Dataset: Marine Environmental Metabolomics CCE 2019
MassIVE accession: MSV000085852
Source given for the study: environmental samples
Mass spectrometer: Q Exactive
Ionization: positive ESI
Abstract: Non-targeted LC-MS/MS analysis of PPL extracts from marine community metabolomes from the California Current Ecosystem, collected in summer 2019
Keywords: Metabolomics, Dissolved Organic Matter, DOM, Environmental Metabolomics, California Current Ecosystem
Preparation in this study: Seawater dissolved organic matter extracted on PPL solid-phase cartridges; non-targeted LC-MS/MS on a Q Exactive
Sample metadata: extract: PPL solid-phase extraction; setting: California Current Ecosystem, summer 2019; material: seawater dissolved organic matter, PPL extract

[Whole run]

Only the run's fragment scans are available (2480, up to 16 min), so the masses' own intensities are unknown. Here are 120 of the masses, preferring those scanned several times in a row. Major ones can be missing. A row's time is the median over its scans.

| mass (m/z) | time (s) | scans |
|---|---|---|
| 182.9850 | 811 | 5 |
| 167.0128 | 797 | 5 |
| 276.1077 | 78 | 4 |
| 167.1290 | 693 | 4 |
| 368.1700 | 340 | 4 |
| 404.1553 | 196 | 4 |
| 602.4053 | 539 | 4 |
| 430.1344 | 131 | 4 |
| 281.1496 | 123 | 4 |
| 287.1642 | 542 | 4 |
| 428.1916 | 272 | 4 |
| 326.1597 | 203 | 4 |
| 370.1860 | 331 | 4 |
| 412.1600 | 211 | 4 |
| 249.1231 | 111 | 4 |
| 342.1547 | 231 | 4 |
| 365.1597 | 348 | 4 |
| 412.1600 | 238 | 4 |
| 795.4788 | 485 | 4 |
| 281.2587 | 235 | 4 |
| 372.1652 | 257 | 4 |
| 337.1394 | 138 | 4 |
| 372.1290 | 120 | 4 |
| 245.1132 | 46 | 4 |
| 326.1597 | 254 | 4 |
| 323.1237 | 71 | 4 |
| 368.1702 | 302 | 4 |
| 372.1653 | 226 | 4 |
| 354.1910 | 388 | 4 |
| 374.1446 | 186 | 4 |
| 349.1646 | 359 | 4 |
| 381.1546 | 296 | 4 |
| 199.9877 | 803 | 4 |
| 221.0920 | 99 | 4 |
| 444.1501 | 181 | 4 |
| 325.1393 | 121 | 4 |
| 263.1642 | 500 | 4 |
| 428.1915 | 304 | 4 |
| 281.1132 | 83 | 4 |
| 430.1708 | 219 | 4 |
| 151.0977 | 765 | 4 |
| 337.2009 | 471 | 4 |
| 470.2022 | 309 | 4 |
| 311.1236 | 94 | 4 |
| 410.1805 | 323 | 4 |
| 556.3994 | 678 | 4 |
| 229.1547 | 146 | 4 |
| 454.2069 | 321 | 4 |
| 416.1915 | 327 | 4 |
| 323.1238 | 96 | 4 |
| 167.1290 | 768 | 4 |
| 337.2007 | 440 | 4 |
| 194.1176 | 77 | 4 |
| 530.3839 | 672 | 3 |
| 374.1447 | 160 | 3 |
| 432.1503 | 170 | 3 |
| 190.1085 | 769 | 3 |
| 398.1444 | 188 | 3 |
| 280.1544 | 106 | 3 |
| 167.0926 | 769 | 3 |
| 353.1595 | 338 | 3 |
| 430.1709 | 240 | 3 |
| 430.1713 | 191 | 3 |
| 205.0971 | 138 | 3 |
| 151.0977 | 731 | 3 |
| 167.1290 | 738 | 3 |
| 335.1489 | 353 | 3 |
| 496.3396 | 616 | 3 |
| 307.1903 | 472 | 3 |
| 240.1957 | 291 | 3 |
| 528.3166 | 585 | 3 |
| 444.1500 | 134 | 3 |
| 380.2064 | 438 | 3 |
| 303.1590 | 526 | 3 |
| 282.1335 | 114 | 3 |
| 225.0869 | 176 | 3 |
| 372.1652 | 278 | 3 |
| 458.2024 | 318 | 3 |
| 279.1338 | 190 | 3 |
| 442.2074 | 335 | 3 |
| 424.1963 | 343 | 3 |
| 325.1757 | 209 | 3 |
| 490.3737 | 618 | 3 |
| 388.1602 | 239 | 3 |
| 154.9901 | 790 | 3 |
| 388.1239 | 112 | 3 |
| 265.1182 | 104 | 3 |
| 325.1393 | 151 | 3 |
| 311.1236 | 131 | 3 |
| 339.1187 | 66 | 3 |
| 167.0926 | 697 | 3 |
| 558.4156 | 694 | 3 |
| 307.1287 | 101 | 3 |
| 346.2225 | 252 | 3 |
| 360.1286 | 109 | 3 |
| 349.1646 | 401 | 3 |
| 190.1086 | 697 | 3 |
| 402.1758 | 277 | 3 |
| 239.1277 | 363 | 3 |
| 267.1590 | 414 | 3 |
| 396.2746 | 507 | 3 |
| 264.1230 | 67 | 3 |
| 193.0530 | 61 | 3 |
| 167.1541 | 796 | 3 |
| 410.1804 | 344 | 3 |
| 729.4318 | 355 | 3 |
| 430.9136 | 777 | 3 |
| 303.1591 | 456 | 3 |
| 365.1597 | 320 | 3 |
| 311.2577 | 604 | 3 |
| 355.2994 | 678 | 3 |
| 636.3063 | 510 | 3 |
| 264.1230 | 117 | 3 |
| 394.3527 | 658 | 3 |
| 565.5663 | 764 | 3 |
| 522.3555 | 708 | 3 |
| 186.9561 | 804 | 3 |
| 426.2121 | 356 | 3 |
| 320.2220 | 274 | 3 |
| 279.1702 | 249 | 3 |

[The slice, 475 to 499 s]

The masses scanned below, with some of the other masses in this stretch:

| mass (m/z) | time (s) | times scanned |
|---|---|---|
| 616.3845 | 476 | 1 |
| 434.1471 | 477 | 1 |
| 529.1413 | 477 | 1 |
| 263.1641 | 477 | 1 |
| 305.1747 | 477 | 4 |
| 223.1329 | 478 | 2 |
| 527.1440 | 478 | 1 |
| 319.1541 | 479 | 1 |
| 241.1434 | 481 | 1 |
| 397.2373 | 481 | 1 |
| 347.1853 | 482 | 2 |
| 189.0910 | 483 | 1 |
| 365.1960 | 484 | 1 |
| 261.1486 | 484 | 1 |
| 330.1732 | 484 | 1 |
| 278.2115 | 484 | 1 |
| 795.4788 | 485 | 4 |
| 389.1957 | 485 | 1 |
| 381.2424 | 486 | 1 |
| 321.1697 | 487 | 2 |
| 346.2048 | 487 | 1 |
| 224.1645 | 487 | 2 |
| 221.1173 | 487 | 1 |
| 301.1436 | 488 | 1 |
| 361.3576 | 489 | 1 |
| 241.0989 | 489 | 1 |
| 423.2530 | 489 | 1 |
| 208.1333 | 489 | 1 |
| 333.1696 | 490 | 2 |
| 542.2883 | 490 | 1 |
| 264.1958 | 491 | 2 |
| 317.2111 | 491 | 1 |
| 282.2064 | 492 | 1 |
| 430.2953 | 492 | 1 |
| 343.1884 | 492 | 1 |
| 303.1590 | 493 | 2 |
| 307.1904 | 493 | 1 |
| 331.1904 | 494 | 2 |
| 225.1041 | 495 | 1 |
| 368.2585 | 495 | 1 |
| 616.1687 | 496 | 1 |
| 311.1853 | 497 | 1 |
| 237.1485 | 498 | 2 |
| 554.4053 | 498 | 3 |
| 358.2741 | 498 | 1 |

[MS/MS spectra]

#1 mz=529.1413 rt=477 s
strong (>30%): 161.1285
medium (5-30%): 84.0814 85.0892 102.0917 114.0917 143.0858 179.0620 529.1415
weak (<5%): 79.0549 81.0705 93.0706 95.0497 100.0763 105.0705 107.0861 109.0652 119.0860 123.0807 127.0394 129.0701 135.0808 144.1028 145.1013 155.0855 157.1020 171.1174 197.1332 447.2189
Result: By mass alone: 161.1285 C7H17N2O2+, 143.0858 C11H11+, 114.0917 C6H12NO+, 102.0917 C5H12NO+, 84.0814 C5H10N+. Commonly read as 84.0814 (lysine or pipecolate immonium), though other structures fit.

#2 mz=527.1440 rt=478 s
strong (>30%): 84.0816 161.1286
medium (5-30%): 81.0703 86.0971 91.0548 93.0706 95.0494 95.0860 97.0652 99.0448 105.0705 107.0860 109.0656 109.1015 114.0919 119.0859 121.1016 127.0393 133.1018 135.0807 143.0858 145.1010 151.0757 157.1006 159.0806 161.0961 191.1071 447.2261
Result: By mass alone: 161.1286 C7H17N2O2+, 161.0961 C11H13O+, 159.0806 C11H11O+, 151.0757 C9H11O2+, 143.0858 C11H11+, 135.0807 C9H11O+, 127.0393 C6H7O3+, 119.0859 C9H11+, 114.0919 C6H12NO+, 109.1015 C8H13+, 109.0656 C7H9O+, 107.0860 C8H11+, 105.0705 C8H9+, 99.0448 C5H7O2+, 97.0652 C6H9O+, 95.0860 C7H11+, 95.0494 C6H7O+, 93.0706 C7H9+, 91.0548 C7H7+, 86.0971 C5H12N+, 81.0703 C6H9+. Commonly read as 86.0971 (leucine or isoleucine immonium), though other structures fit.

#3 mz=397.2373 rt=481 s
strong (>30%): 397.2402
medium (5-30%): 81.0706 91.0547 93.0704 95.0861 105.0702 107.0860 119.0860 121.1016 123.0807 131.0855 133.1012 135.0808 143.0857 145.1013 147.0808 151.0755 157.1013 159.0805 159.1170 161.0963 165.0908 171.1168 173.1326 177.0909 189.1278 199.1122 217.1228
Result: Likely formula C25H32O4 ([M+H]+, ion C25H33O4+).
Fragment ions: 397.2402 C25H33O4+ (precursor); 217.1228 C14H17O2+ (C11H16O2 lost); 199.1122 C14H15O+ (C11H18O3 lost); 189.1278 C13H17O+; 177.0909 C11H13O2+; 173.1326 C13H17+; 171.1168 C13H15+; 165.0908 C10H13O2+; 161.0963 C11H13O+; 159.1170 C12H15+; 159.0805 C11H11O+; 151.0755 C9H11O2+; 147.0808 C10H11O+; 143.0857 C11H11+; 135.0808 C9H11O+; 131.0855 C10H11+; 123.0807 C8H11O+; 119.0860 C9H11+; 107.0860 C8H11+; 105.0702 C8H9+; 95.0861 C7H11+; 93.0704 C7H9+; 91.0547 C7H7+; 81.0706 C6H9+

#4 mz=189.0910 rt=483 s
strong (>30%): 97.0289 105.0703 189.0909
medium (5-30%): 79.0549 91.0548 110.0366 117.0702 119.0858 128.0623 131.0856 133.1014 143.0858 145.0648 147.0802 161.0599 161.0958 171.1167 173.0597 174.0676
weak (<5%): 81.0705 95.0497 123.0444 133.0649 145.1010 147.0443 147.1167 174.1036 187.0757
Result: The ion is C12H13O2+.
Fragment ions: 189.0909 C12H13O2+ (precursor); 174.0676 C11H10O2+•; 173.0597 C11H9O2+ (CH4 lost); 161.0958 C11H13O+ (CO lost); 161.0599 C10H9O2+ (C2H4 lost); 147.0802 C10H11O+ (C2H2O lost); 147.0443 C9H7O2+ (C3H6 lost); 145.0648 C10H9O+ (C2H4O lost); 143.0858 C11H11+ (CH2O2 lost); 133.0649 C9H9O+ (C3H4O lost); 131.0856 C10H11+ (C2H2O2 lost); 128.0623 C10H8+•; 123.0444 C7H7O2+ (C5H6 lost); 119.0858 C9H11+ (C3H2O2 lost); 117.0702 C9H9+ (C3H4O2 lost); 105.0703 C8H9+ (C4H4O2 lost); 97.0289 C5H5O2+ (C7H8 lost); 95.0497 C6H7O+ (C6H6O lost); 91.0548 C7H7+ (C5H6O2 lost); 81.0705 C6H9+ (C6H4O2 lost); 79.0549 C6H7+ (C6H6O2 lost)

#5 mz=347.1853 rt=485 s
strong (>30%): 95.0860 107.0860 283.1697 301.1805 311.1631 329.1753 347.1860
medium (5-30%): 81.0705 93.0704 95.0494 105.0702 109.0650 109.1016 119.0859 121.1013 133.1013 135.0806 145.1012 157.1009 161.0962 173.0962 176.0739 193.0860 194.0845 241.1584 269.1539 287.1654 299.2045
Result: The ion is C20H27O5+.
Fragment ions: 347.1860 C20H27O5+ (precursor); 329.1753 C20H25O4+ (H2O lost); 301.1805 C19H25O3+ (CH2O2 lost); 287.1654 C18H23O3+ (C2H4O2 lost); 283.1697 C19H23O2+ (CH2O2 + H2O lost); 269.1539 C18H21O2+ (C2H6O3 lost); 241.1584 C17H21O+ (C3H6O4 lost); 193.0860 C11H13O3+ (C9H14O2 lost); 173.0962 C12H13O+ (C8H14O4 lost); 161.0962 C11H13O+ (C9H14O4 lost); 135.0806 C9H11O+; 119.0859 C9H11+; 109.1016 C8H13+; 109.0650 C7H9O+; 107.0860 C8H11+; 105.0702 C8H9+; 95.0860 C7H11+; 95.0494 C6H7O+; 93.0704 C7H9+; 81.0705 C6H9+

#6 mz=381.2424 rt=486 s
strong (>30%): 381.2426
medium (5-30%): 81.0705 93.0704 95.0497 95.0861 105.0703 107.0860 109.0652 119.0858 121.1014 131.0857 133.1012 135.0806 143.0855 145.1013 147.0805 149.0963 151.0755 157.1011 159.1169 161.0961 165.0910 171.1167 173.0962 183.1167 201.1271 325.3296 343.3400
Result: The ion is C25H33O3+.
Fragment ions: 381.2426 C25H33O3+ (precursor); 201.1271 C14H17O+ (C11H16O2 lost); 183.1167 C14H15+ (C11H18O3 lost); 173.0962 C12H13O+; 171.1167 C13H15+; 165.0910 C10H13O2+; 161.0961 C11H13O+; 159.1169 C12H15+; 151.0755 C9H11O2+; 149.0963 C10H13O+; 147.0805 C10H11O+; 143.0855 C11H11+; 135.0806 C9H11O+; 131.0857 C10H11+; 119.0858 C9H11+; 109.0652 C7H9O+; 107.0860 C8H11+; 105.0703 C8H9+; 95.0861 C7H11+; 95.0497 C6H7O+; 93.0704 C7H9+; 81.0705 C6H9+

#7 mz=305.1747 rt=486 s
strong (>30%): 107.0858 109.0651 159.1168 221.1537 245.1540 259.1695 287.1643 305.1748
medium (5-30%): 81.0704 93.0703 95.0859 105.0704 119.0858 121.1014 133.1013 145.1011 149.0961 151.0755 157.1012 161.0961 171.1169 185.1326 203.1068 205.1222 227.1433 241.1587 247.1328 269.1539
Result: The ion is C18H25O4+.
Fragment ions: 305.1748 C18H25O4+ (precursor); 287.1643 C18H23O3+ (H2O lost); 269.1539 C18H21O2+ (2 H2O lost); 259.1695 C17H23O2+ (CH2O2 lost); 247.1328 C15H19O3+ (C3H6O lost); 245.1540 C16H21O2+ (C2H4O2 lost); 241.1587 C17H21O+ (CH2O2 + H2O lost); 227.1433 C16H19O+ (C2H6O3 lost); 221.1537 C14H21O2+ (C4H4O2 lost); 205.1222 C13H17O2+ (C5H8O2 lost); 203.1068 C13H15O2+ (C5H10O2 lost); 185.1326 C14H17+ (C4H8O4 lost); 171.1169 C13H15+ (C5H10O4 lost); 161.0961 C11H13O+ (C7H12O3 lost); 159.1168 C12H15+ (C6H10O4 lost); 151.0755 C9H11O2+ (C9H14O2 lost); 149.0961 C10H13O+ (C8H12O3 lost); 119.0858 C9H11+ (C9H14O4 lost); 109.0651 C7H9O+ (C11H16O3 lost); 107.0858 C8H11+ (C10H14O4 lost); 105.0704 C8H9+; 95.0859 C7H11+; 93.0703 C7H9+; 81.0704 C6H9+

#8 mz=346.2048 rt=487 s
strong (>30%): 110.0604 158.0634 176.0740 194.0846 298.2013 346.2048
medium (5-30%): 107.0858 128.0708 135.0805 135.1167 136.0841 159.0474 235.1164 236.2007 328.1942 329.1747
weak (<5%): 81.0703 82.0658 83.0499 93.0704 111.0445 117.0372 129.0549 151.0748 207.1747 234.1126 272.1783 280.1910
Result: Tentative composition C17H32NO4S+.
Fragment ions: 346.2048 C17H32NO4S+ (precursor); 328.1942 C17H30NO3S+ (H2O lost); 298.2013 C16H28NO4+ (CH4S lost); 236.2007 C15H26NO+ (C2H6O3S lost); 235.1164 C14H19OS+; 194.0846 C7H16NO3S+ (C10H16O lost); 176.0740 C7H14NO2S+ (C10H18O2 lost); 159.0474 C7H11O2S+ (C10H21NO2 lost); 158.0634 C7H12NOS+ (C10H20O3 lost); 135.1167 C10H15+; 135.0805 C9H11O+; 128.0708 C6H10NO2+; 110.0604 C6H8NO+; 107.0858 C8H11+; 93.0704 C7H9+

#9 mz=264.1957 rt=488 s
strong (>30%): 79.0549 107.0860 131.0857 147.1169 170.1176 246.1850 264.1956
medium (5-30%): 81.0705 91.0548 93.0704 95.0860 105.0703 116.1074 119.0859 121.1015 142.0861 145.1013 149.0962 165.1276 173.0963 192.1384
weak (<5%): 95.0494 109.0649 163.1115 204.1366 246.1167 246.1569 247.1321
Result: The ion is C16H26NO2+.
Fragment ions: 264.1956 C16H26NO2+ (precursor); 246.1850 C16H24NO+ (H2O lost); 192.1384 C12H18NO+ (C4H8O lost); 170.1176 C9H16NO2+ (C7H10 lost); 165.1276 C11H17O+ (C5H9NO lost); 149.0962 C10H13O+ (C6H13NO lost); 147.1169 C11H15+ (C5H11NO2 lost); 142.0861 C7H12NO2+ (C9H14 lost); 131.0857 C10H11+ (C6H15NO2 lost); 119.0859 C9H11+ (C7H15NO2 lost); 116.1074 C6H14NO+ (C10H12O lost); 107.0860 C8H11+ (C8H15NO2 lost); 105.0703 C8H9+ (C8H17NO2 lost); 95.0860 C7H11+ (C9H15NO2 lost); 93.0704 C7H9+ (C9H17NO2 lost); 91.0548 C7H7+ (C9H19NO2 lost); 81.0705 C6H9+ (C10H17NO2 lost); 79.0549 C6H7+ (C10H19NO2 lost)

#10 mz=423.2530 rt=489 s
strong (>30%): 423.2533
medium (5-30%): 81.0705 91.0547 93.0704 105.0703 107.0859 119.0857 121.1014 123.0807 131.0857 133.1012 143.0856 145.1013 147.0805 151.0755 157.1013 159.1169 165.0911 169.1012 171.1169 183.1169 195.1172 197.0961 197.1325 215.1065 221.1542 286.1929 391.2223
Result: The ion is C27H35O4+.
Fragment ions: 423.2533 C27H35O4+ (precursor); 286.1929 C19H26O2+•; 221.1542 C14H21O2+; 215.1065 C14H15O2+; 197.1325 C15H17+; 197.0961 C14H13O+; 195.1172 C15H15+; 183.1169 C14H15+; 171.1169 C13H15+; 169.1012 C13H13+; 165.0911 C10H13O2+; 159.1169 C12H15+; 151.0755 C9H11O2+; 147.0805 C10H11O+; 143.0856 C11H11+; 131.0857 C10H11+; 123.0807 C8H11O+; 119.0857 C9H11+; 107.0859 C8H11+; 105.0703 C8H9+; 93.0704 C7H9+; 91.0547 C7H7+; 81.0705 C6H9+

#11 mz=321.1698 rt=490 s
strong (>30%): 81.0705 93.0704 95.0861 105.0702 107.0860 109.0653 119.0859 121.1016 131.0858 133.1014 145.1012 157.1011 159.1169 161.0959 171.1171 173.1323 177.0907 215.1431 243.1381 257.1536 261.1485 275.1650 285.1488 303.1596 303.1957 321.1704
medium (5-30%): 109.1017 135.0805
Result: Level 3: related to the [M+H]+ ion of Burrodin, C=C1C(=O)OC2CC(C)C3C(O)CC(=O)C3(C)CC12, with +C3H4O (+56.0262 Da). That gives C18H24O5 ([M+H]+). The scaffold is a hypothesis.
Fragment ions: 321.1704 C18H25O5+ (precursor); 303.1596 C18H23O4+ (H2O lost); 285.1488 C18H21O3+ (2 H2O lost); 275.1650 C17H23O3+ (CH2O2 lost); 261.1485 C16H21O3+ (C2H4O2 lost); 257.1536 C17H21O2+ (CH2O2 + H2O lost); 243.1381 C16H19O2+ (C2H6O3 lost); 215.1431 C15H19O+ (C3H6O4 lost); 177.0907 C11H13O2+ (C7H12O3 lost); 173.1323 C13H17+ (C5H8O5 lost); 161.0959 C11H13O+ (C7H12O4 lost); 159.1169 C12H15+ (C6H10O5 lost); 135.0805 C9H11O+ (C9H14O4 lost); 131.0858 C10H11+ (C8H14O5 lost); 119.0859 C9H11+; 109.1017 C8H13+; 109.0653 C7H9O+; 107.0860 C8H11+; 105.0702 C8H9+; 95.0861 C7H11+; 93.0704 C7H9+; 81.0705 C6H9+

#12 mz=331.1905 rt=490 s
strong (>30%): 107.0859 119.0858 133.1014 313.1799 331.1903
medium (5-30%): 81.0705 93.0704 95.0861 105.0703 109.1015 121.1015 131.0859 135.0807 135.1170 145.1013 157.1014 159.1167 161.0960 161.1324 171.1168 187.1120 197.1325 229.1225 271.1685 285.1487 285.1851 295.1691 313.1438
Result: The ion is C20H27O4+.
Fragment ions: 331.1903 C20H27O4+ (precursor); 313.1799 C20H25O3+ (H2O lost); 295.1691 C20H23O2+ (2 H2O lost); 285.1851 C19H25O2+ (CH2O2 lost); 285.1487 C18H21O3+ (C2H6O lost); 229.1225 C15H17O2+ (C5H10O2 lost); 197.1325 C15H17+ (C5H10O4 lost); 187.1120 C13H15O+ (C7H12O3 lost); 171.1168 C13H15+ (C7H12O4 lost); 161.1324 C12H17+ (C8H10O4 lost); 161.0960 C11H13O+ (C9H14O3 lost); 159.1167 C12H15+ (C8H12O4 lost); 135.1170 C10H15+ (C10H12O4 lost); 135.0807 C9H11O+ (C11H16O3 lost); 131.0859 C10H11+; 119.0858 C9H11+; 109.1015 C8H13+; 107.0859 C8H11+; 105.0703 C8H9+; 95.0861 C7H11+; 93.0704 C7H9+; 81.0705 C6H9+

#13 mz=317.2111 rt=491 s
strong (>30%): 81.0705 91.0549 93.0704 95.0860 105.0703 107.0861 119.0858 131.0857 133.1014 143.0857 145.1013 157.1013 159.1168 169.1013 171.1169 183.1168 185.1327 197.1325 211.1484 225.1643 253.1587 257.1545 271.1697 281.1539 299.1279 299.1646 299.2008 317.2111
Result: The ion is C20H29O3+.
Ranked candidates for C20H28O3 [M+H]+: 0.12 Cafestol, CC12CCc3occc3C1CCC13CC(CCC12)C(O)(CO)C3; 0.88 something else
Fragment ions: 317.2111 C20H29O3+ (precursor); 299.2008 C20H27O2+ (H2O lost); 271.1697 C18H23O2+ (C2H6O lost); 257.1545 C17H21O2+ (C3H8O lost); 253.1587 C18H21O+; 225.1643 C17H21+ (C3H8O3 lost); 211.1484 C16H19+ (C4H10O3 lost); 197.1325 C15H17+ (C5H12O3 lost); 185.1327 C14H17+ (C6H12O3 lost); 183.1168 C14H15+ (C6H14O3 lost); 171.1169 C13H15+ (C7H14O3 lost); 169.1013 C13H13+ (C7H16O3 lost); 159.1168 C12H15+ (C8H14O3 lost); 143.0857 C11H11+ (C9H18O3 lost); 131.0857 C10H11+ (C10H18O3 lost); 119.0858 C9H11+ (C11H18O3 lost); 107.0861 C8H11+; 105.0703 C8H9+; 95.0860 C7H11+; 93.0704 C7H9+; 91.0549 C7H7+; 81.0705 C6H9+

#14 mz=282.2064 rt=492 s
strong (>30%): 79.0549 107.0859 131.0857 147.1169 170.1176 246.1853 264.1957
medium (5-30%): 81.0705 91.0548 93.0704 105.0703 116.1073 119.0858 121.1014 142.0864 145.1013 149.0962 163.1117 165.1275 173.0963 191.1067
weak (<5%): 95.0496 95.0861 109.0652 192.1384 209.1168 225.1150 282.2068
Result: Likely formula C16H27NO3 ([M+H]+, ion C16H28NO3+).
Fragment ions: 282.2068 C16H28NO3+ (precursor); 264.1957 C16H26NO2+ (H2O lost); 246.1853 C16H24NO+ (2 H2O lost); 209.1168 C12H17O3+ (C4H11N lost); 192.1384 C12H18NO+ (C4H10O2 lost); 170.1176 C9H16NO2+ (C7H12O lost); 165.1275 C11H17O+ (C5H11NO2 lost); 163.1117 C11H15O+ (C5H13NO2 lost); 149.0962 C10H13O+ (C6H15NO2 lost); 147.1169 C11H15+ (C5H13NO3 lost); 142.0864 C7H12NO2+ (C9H16O lost); 131.0857 C10H11+; 119.0858 C9H11+ (C7H17NO3 lost); 116.1073 C6H14NO+ (C10H14O2 lost); 107.0859 C8H11+ (C8H17NO3 lost); 105.0703 C8H9+ (C8H19NO3 lost); 95.0861 C7H11+ (C9H17NO3 lost); 93.0704 C7H9+ (C9H19NO3 lost); 91.0548 C7H7+ (C9H21NO3 lost); 81.0705 C6H9+; 79.0549 C6H7+

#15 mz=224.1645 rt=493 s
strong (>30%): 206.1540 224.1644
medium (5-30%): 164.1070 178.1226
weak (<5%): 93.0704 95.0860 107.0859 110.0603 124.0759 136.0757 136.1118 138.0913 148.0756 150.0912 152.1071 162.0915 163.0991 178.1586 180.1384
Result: Likely formula C13H21NO2 ([M+H]+, ion C13H22NO2+).
Fragment ions: 224.1644 C13H22NO2+ (precursor); 206.1540 C13H20NO+ (H2O lost); 178.1226 C11H16NO+ (C2H6O lost); 164.1070 C10H14NO+ (C3H8O lost); 152.1071 C9H14NO+ (C4H8O lost); 138.0913 C8H12NO+ (C5H10O lost)

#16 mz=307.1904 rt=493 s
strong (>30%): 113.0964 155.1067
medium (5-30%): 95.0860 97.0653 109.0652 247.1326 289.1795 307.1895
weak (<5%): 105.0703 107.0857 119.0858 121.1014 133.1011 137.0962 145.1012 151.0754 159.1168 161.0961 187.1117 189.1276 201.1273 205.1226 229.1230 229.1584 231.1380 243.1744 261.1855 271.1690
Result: The ion is C18H27O4+.
Fragment ions: 307.1895 C18H27O4+ (precursor); 271.1690 C18H23O2+ (2 H2O lost); 247.1326 C15H19O3+ (C3H8O lost); 229.1584 C16H21O+ (C2H6O3 lost); 155.1067 C9H15O2+ (C9H12O2 lost); 137.0962 C9H13O+ (C9H14O3 lost); 113.0964 C7H13O+ (C11H14O3 lost); 109.0652 C7H9O+ (C11H18O3 lost); 97.0653 C6H9O+; 95.0860 C7H11+

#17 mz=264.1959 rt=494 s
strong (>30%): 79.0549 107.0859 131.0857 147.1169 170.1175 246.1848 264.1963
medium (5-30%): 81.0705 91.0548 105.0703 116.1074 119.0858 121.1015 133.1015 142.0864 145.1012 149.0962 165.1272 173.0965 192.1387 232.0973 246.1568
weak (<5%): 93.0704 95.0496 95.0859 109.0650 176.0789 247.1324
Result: Comes out with scan 14, and together they fit one molecule, C16H27NO3, as [M+H]+ there and [M+H-H2O]+ here. That would make the ion C16H26NO2+.
Fragment ions: 264.1963 C16H26NO2+ (precursor); 192.1387 C12H18NO+ (C4H8O lost); 170.1175 C9H16NO2+ (C7H10 lost); 165.1272 C11H17O+ (C5H9NO lost); 149.0962 C10H13O+ (C6H13NO lost); 147.1169 C11H15+ (C5H11NO2 lost); 142.0864 C7H12NO2+ (C9H14 lost); 131.0857 C10H11+ (C6H15NO2 lost); 119.0858 C9H11+ (C7H15NO2 lost); 116.1074 C6H14NO+ (C10H12O lost); 107.0859 C8H11+ (C8H15NO2 lost); 105.0703 C8H9+ (C8H17NO2 lost); 95.0859 C7H11+ (C9H15NO2 lost); 95.0496 C6H7O+ (C10H19NO lost); 93.0704 C7H9+ (C9H17NO2 lost); 91.0548 C7H7+ (C9H19NO2 lost); 81.0705 C6H9+ (C10H17NO2 lost); 79.0549 C6H7+ (C10H19NO2 lost)

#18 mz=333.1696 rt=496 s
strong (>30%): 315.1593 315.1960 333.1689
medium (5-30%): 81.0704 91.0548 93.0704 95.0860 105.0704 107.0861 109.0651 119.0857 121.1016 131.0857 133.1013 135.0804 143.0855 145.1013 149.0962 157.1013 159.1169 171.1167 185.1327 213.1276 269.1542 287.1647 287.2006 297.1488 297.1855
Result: The ion is C19H25O5+.
Fragment ions: 333.1689 C19H25O5+ (precursor); 315.1593 C19H23O4+ (H2O lost); 297.1488 C19H21O3+ (2 H2O lost); 287.1647 C18H23O3+ (CH2O2 lost); 269.1542 C18H21O2+ (CH2O2 + H2O lost); 213.1276 C15H17O+ (C4H8O4 lost); 185.1327 C14H17+ (C5H8O5 lost); 171.1167 C13H15+ (C6H10O5 lost); 159.1169 C12H15+ (C7H10O5 lost); 149.0962 C10H13O+ (C9H12O4 lost); 143.0855 C11H11+ (C8H14O5 lost); 135.0804 C9H11O+ (C10H14O4 lost); 131.0857 C10H11+; 119.0857 C9H11+; 109.0651 C7H9O+; 107.0861 C8H11+; 105.0704 C8H9+; 95.0860 C7H11+; 93.0704 C7H9+; 91.0548 C7H7+; 81.0704 C6H9+

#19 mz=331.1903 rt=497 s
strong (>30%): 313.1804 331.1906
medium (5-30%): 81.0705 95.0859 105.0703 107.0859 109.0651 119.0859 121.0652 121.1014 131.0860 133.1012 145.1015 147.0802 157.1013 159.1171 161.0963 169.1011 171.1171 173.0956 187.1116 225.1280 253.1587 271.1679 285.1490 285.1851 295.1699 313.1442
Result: The ion is C20H27O4+.
Fragment ions: 331.1906 C20H27O4+ (precursor); 313.1804 C20H25O3+ (H2O lost); 295.1699 C20H23O2+ (2 H2O lost); 285.1851 C19H25O2+ (CH2O2 lost); 285.1490 C18H21O3+ (C2H6O lost); 253.1587 C18H21O+ (C2H6O3 lost); 225.1280 C16H17O+ (C4H10O3 lost); 187.1116 C13H15O+ (C7H12O3 lost); 171.1171 C13H15+ (C7H12O4 lost); 169.1011 C13H13+ (C7H14O4 lost); 161.0963 C11H13O+ (C9H14O3 lost); 159.1171 C12H15+ (C8H12O4 lost); 147.0802 C10H11O+ (C10H16O3 lost); 131.0860 C10H11+; 121.0652 C8H9O+; 119.0859 C9H11+; 109.0651 C7H9O+; 107.0859 C8H11+; 105.0703 C8H9+; 95.0859 C7H11+; 81.0705 C6H9+

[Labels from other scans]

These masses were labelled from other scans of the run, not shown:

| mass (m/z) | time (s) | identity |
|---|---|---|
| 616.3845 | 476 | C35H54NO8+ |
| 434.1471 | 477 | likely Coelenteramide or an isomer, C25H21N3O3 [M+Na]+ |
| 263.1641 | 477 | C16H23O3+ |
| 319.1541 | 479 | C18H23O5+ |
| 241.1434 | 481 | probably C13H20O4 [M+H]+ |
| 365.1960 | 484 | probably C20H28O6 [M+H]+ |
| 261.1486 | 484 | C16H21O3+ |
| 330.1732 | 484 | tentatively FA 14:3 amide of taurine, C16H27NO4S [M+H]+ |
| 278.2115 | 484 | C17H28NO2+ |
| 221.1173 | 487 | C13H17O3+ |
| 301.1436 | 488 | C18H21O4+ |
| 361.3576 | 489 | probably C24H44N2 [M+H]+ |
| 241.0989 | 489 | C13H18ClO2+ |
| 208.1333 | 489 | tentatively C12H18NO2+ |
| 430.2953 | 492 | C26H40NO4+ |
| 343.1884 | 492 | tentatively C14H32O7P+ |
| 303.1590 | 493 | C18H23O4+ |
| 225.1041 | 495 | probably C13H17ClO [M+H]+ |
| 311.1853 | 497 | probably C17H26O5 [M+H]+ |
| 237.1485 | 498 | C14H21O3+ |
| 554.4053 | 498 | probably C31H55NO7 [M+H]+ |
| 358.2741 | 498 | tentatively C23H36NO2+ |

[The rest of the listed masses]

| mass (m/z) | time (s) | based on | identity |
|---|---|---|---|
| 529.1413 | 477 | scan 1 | unassigned |
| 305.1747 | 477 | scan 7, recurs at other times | C18H25O4+ (perhaps background, or a peak's tail) |
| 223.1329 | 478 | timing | probably [M+H-H2O]+ of the molecule that gives 241.1434 (C13H20O4) |
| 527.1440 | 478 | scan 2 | unassigned |
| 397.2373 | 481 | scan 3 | probably C25H32O4 [M+H]+ |
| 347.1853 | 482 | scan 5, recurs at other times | C20H27O5+ (perhaps background, or a peak's tail) |
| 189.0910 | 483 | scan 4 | C12H13O2+ |
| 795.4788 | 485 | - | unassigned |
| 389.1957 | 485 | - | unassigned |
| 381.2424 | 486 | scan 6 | C25H33O3+ |
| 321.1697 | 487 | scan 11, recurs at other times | probably C18H24O5 [M+H]+ (perhaps background, or a peak's tail) |
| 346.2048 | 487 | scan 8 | tentatively C17H32NO4S+ |
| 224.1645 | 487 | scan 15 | probably C13H21NO2 [M+H]+ |
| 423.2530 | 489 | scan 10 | C27H35O4+ |
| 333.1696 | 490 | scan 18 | C19H25O5+ |
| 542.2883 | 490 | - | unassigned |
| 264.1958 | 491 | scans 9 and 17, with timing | probably [M+H-H2O]+ of the molecule that gives 282.2064 (C16H27NO3) |
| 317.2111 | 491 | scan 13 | C20H29O3+ |
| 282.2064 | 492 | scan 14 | probably C16H27NO3 [M+H]+ |
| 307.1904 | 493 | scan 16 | C18H27O4+ |
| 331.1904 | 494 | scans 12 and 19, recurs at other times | C20H27O4+ (perhaps background, or a peak's tail) |
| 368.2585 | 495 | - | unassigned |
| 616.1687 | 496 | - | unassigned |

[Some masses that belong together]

- At 481 s, 2 masses probably come from one molecule, C13H20O4: 241.1434 [M+H]+ and 223.1329 [M+H-H2O]+.
- At 492 s, 2 masses probably come from one molecule, C16H27NO3: 282.2064 [M+H]+ and 264.1958 [M+H-H2O]+.